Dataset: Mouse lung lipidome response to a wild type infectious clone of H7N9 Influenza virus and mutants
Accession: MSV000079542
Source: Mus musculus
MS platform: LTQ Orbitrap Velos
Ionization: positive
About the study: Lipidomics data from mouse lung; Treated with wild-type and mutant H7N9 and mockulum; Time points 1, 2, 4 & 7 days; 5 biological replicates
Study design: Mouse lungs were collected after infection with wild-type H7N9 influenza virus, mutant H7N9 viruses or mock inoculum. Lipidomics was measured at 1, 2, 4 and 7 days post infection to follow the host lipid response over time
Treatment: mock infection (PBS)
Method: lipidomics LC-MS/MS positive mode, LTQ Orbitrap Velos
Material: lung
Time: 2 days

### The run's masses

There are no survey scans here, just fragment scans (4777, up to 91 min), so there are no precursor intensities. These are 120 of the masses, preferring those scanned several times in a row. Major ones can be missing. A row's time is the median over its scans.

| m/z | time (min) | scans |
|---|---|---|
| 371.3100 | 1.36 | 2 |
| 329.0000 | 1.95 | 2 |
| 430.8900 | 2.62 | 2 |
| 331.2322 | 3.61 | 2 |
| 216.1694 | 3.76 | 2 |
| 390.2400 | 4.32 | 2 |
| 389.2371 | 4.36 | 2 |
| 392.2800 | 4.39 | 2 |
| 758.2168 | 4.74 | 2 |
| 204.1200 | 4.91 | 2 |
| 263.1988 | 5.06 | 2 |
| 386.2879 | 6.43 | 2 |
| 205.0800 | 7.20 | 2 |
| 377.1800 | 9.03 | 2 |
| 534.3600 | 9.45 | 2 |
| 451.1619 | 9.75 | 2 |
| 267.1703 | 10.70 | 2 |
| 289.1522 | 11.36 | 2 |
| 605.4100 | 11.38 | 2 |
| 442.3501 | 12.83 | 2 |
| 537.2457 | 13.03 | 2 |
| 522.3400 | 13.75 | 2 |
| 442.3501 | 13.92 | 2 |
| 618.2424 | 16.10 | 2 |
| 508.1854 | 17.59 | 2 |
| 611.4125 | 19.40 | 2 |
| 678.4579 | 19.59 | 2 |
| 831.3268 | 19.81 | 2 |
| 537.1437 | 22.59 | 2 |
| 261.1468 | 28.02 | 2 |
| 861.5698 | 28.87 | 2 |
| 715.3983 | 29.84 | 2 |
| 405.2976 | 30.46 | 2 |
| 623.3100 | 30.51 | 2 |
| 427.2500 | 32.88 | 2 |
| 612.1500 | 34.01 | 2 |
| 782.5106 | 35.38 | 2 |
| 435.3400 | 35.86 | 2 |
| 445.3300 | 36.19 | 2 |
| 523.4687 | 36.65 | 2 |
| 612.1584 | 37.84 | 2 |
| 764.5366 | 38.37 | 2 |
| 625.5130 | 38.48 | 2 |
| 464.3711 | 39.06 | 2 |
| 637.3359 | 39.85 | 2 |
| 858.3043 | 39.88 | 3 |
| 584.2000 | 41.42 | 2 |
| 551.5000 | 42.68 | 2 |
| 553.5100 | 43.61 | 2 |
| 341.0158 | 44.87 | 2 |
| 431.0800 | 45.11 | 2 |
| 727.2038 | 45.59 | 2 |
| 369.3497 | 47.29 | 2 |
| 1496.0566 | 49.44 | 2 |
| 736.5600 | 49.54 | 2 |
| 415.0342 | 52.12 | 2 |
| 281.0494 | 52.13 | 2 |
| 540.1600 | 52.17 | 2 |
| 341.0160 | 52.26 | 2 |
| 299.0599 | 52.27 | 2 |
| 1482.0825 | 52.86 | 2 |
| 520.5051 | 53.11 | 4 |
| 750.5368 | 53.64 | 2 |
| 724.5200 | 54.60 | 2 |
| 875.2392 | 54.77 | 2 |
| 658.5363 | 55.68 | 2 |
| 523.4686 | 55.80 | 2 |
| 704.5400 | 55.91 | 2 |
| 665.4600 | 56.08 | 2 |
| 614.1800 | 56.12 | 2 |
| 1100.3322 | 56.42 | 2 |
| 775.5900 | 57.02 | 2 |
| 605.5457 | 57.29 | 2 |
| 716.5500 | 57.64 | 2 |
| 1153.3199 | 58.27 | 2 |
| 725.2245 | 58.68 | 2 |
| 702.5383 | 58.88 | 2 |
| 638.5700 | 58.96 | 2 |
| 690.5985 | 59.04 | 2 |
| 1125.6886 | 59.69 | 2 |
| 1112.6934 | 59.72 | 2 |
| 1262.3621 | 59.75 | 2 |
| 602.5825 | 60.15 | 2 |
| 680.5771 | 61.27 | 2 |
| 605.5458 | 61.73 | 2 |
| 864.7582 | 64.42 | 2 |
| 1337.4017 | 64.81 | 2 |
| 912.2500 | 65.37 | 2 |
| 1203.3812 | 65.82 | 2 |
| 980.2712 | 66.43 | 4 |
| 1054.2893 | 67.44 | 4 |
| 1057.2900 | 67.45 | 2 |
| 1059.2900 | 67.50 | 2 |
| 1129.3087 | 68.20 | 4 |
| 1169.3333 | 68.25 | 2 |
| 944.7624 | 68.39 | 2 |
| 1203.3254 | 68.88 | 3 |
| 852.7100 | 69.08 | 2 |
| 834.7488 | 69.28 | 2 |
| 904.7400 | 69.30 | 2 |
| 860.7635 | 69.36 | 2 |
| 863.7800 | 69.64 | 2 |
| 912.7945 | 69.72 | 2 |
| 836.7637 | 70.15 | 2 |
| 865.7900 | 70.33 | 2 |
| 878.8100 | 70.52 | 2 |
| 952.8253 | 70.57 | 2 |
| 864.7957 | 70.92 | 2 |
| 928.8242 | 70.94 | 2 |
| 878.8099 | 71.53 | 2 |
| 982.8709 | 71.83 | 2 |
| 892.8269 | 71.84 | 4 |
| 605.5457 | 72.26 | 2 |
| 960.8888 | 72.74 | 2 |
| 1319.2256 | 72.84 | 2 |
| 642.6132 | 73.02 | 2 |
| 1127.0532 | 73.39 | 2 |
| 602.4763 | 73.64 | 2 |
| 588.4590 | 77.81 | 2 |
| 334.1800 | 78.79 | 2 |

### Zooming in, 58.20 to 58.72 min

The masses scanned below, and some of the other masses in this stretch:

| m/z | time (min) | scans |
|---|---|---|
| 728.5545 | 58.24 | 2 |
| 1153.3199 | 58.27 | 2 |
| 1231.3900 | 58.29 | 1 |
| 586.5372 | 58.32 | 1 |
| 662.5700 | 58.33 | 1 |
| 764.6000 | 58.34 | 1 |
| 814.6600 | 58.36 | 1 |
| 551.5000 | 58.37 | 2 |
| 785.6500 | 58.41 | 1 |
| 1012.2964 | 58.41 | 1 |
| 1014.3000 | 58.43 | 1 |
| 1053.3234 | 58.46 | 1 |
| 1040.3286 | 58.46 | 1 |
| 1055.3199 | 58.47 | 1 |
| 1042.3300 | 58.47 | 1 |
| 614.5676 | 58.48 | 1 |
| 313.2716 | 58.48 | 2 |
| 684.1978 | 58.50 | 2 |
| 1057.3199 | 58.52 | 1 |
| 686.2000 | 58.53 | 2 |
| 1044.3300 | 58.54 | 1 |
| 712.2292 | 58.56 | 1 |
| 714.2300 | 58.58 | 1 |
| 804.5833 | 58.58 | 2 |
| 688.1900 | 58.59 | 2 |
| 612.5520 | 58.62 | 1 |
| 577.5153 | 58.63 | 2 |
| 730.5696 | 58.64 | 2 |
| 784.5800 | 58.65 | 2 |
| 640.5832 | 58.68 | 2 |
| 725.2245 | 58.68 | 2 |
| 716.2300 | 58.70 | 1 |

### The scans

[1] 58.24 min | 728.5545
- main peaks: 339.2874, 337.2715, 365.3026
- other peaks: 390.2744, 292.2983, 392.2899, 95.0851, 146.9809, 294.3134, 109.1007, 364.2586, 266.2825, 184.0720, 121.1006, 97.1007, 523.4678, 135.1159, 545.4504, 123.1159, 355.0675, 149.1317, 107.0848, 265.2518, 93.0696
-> Likely formula C41H78NO7P ([M+H]+, ion C41H79NO7P+). (p = 0.99).
Peak assignments: 95.0851 C7H11+ | 97.1007 C7H13+ | 109.1007 C8H13+ | 121.1006 C9H13+ | 123.1159 C9H15+ | 135.1159 C10H15+ | 184.0720 C5H15NO4P+ | 266.2825 C18H36N+ | 292.2983 C20H38N+ | 294.3134 C20H40N+ | 337.2715 C21H37O3+ | 339.2874 C21H39O3+ | 364.2586 C18H39NO4P+ | 365.3026 C23H41O3+ | 390.2744 C20H41NO4P+ | 392.2899 C20H43NO4P+ | 523.4678 C33H63O4+

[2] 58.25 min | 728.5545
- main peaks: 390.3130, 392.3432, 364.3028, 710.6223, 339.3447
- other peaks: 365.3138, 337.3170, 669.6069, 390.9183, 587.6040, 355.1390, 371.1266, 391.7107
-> Best ion formula, uncertain: C41H79NO7P+. (p = 0.74). Class: Glycerophospholipids. A better scan would help confirm this.
Peak assignments: 390.3130 C28H40N+

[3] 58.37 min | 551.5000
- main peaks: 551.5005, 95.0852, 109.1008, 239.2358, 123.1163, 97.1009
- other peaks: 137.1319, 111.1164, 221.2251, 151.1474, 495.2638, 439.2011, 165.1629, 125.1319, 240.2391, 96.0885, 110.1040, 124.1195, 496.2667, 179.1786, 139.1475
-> Composition C35H67O4+; not identified further. (p = 1.00). Class: Glycerolipids.
Peak assignments: 95.0852 C7H11+ | 97.1009 C7H13+ | 109.1008 C8H13+ | 111.1164 C8H15+ | 123.1163 C9H15+ | 125.1319 C9H17+ | 137.1319 C10H17+ | 151.1474 C11H19+ | 165.1629 C12H21+ | 221.2251 C16H29+ | 239.2358 C16H31O+ | 551.5005 C35H67O4+ (precursor)

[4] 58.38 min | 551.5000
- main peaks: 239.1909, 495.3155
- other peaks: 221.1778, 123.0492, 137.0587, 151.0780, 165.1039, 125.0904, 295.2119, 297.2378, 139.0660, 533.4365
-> Composition C35H67O4+; not identified further. A better scan would help confirm this.

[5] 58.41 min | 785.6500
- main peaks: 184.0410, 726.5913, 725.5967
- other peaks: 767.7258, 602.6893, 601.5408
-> Best ion formula, uncertain: C45H90N2O6P+.

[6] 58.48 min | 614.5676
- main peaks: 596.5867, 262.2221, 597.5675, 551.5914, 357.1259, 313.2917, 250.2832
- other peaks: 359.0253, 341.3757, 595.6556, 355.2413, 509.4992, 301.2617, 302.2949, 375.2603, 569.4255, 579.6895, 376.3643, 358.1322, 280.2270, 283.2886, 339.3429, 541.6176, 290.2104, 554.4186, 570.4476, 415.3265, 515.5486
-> Best ion formula, uncertain: C37H76NO5+. Some main peaks are unassigned, so the spectrum may be mixed.

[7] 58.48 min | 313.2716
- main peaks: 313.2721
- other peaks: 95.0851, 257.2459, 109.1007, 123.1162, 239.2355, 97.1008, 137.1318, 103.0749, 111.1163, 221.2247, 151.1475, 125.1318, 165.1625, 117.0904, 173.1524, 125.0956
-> Composition C19H37O3+; not identified further. (p = 1.00). Class: Glycerolipids.
Peak assignments: 95.0851 C7H11+ | 97.1008 C7H13+ | 103.0749 C5H11O2+ | 109.1007 C8H13+ | 111.1163 C8H15+ | 117.0904 C6H13O2+ | 123.1162 C9H15+ | 125.1318 C9H17+ | 137.1318 C10H17+ | 151.1475 C11H19+ | 165.1625 C12H21+ | 173.1524 C10H21O2+ | 221.2247 C16H29+ (C3H8O3 lost) | 239.2355 C16H31O+ (C3H6O2 lost) | 257.2459 C16H33O2+ (C3H4O lost) | 313.2721 C19H37O3+ (precursor)

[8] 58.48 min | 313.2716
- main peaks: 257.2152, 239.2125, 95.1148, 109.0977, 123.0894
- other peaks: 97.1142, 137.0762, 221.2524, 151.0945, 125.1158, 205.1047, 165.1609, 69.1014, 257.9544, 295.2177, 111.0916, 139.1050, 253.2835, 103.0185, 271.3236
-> Composition C19H37O3+; not identified further. A better scan would help confirm this. Some main peaks are unassigned, so the spectrum may be mixed.

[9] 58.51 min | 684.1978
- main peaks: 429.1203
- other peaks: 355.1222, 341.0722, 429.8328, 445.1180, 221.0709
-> Likely siloxane background ion. A better scan would help confirm this. (p = 0.93)

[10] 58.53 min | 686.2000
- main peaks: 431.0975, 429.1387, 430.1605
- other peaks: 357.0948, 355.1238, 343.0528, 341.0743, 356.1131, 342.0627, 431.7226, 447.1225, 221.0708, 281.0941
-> Likely siloxane background ion. A better scan would help confirm this. (p = 0.93)

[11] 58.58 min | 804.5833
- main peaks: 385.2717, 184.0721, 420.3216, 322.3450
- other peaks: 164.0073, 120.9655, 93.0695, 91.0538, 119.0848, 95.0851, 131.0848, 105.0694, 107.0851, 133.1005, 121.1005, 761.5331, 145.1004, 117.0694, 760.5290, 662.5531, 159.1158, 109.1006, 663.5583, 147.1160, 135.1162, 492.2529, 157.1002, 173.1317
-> Composition C47H83NO7P+; not identified further. (p = 1.00). Class: Glycerophospholipids.
Peak assignments: 91.0538 C7H7+ | 93.0695 C7H9+ | 95.0851 C7H11+ | 105.0694 C8H9+ | 107.0851 C8H11+ | 109.1006 C8H13+ | 117.0694 C9H9+ | 119.0848 C9H11+ | 121.1005 C9H13+ | 131.0848 C10H11+ | 133.1005 C10H13+ | 145.1004 C11H13+ | 147.1160 C11H15+ | 159.1158 C12H15+ | 184.0721 C5H15NO4P+ | 322.3450 C22H44N+ | 385.2717 C25H37O3+ | 420.3216 C22H47NO4P+

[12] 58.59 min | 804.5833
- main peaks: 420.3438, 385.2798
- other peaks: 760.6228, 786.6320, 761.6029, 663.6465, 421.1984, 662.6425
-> Composition C47H83NO7P+; not identified further. (p = 0.98). Class: Glycerophospholipids. A better scan would help confirm this.
Peak assignments: 420.3438 C26H46NO3+

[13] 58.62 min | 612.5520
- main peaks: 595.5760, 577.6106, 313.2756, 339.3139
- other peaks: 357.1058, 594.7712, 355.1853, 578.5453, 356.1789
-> Best ion formula, uncertain: C37H74NO5+. Some main peaks are unassigned, so the spectrum may be mixed.

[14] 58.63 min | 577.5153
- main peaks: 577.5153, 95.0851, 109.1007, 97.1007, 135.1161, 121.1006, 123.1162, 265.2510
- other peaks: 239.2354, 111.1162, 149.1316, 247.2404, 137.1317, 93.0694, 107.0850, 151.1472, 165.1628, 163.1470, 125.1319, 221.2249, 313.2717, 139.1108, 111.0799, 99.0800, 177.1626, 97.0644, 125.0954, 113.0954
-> Composition C37H69O4+; not identified further. (p = 1.00).
Peak assignments: 93.0694 C7H9+ | 95.0851 C7H11+ | 97.1007 C7H13+ | 107.0850 C8H11+ | 109.1007 C8H13+ | 111.1162 C8H15+ | 121.1006 C9H13+ | 123.1162 C9H15+ | 125.1319 C9H17+ | 135.1161 C10H15+ | 137.1317 C10H17+ | 149.1316 C11H17+ | 151.1472 C11H19+ | 163.1470 C12H19+ | 165.1628 C12H21+ | 221.2249 C16H29+ | 239.2354 C16H31O+ | 247.2404 C18H31+ | 265.2510 C18H33O+ | 577.5153 C37H69O4+ (precursor)

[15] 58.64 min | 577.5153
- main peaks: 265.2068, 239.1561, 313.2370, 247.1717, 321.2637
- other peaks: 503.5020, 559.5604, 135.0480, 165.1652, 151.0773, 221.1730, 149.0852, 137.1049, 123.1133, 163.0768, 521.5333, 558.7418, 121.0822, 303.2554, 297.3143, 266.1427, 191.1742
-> Composition C37H69O4+; not identified further. A better scan would help confirm this.

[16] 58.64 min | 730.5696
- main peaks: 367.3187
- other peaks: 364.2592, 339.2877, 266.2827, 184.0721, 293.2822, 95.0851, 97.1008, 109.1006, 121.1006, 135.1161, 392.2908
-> Composition C41H81NO7P+; not identified further. (p = 0.99).
Peak assignments: 184.0721 C5H15NO4P+ | 266.2827 C18H36N+ | 339.2877 C21H39O3+ | 364.2592 C18H39NO4P+ | 367.3187 C23H43O3+

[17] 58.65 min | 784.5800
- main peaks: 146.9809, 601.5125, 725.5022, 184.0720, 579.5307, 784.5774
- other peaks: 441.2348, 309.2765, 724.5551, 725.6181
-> Best ion formula, uncertain: C42H84NNaO8P+. (p = 0.63). Class: Glycerophospholipids.
Peak assignments: 146.9809 C2H5NaO4P+ | 601.5125 C37H70NaO4+ | 784.5774 C42H84NNaO8P+ (precursor)

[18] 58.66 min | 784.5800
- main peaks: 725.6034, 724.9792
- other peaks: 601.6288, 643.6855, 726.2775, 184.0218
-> Best ion formula, uncertain: C44H83NO8P+. A better scan would help confirm this. Some main peaks are unassigned, so the spectrum may be mixed.

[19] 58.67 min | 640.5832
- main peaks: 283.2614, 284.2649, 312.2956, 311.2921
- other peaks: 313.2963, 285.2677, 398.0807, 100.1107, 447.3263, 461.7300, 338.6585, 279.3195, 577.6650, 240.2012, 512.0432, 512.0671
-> Best ion formula, uncertain: C39H78NO5+.
Peak assignments: 283.2614 C18H35O2+ | 311.2921 C20H39O2+

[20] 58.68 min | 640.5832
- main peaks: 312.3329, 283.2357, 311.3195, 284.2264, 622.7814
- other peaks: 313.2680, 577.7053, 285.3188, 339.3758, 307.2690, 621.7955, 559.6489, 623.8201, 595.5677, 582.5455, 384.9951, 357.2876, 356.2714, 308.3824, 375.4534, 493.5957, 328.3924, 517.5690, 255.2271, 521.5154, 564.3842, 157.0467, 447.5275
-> Best ion formula, uncertain: C39H78NO5+. Some main peaks are unassigned, so the spectrum may be mixed.

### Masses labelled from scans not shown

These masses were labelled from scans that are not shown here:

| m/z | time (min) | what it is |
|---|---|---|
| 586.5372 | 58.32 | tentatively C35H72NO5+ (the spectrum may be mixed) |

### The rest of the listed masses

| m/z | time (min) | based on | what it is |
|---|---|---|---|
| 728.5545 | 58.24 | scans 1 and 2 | probably C41H78NO7P [M+H]+ |
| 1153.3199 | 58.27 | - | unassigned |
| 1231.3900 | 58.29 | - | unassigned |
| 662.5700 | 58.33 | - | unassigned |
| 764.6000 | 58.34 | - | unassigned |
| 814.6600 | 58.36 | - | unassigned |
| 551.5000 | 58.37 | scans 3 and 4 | C35H67O4+ |
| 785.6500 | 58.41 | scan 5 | tentatively C45H90N2O6P+ |
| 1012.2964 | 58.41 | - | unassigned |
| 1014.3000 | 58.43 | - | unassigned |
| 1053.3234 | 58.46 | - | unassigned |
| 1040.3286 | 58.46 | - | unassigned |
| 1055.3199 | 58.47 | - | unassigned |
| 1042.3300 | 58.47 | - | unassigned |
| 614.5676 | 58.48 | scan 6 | tentatively C37H76NO5+ (the spectrum may be mixed) |
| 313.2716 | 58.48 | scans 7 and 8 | C19H37O3+ |
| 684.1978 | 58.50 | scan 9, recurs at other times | probably a siloxane background ion (perhaps background, or a peak's tail) |
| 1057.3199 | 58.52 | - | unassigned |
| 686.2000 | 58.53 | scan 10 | probably a siloxane background ion |
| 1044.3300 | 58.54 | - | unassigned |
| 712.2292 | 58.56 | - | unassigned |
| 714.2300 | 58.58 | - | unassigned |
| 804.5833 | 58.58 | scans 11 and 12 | C47H83NO7P+ |
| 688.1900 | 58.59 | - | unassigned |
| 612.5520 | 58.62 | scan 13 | tentatively C37H74NO5+ (the spectrum may be mixed) |
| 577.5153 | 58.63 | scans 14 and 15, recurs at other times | C37H69O4+ (perhaps background, or a peak's tail) |
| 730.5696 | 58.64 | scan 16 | C41H81NO7P+ |
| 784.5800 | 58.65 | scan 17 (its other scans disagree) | tentatively C42H84NNaO8P+ |
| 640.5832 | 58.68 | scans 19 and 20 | tentatively C39H78NO5+ |
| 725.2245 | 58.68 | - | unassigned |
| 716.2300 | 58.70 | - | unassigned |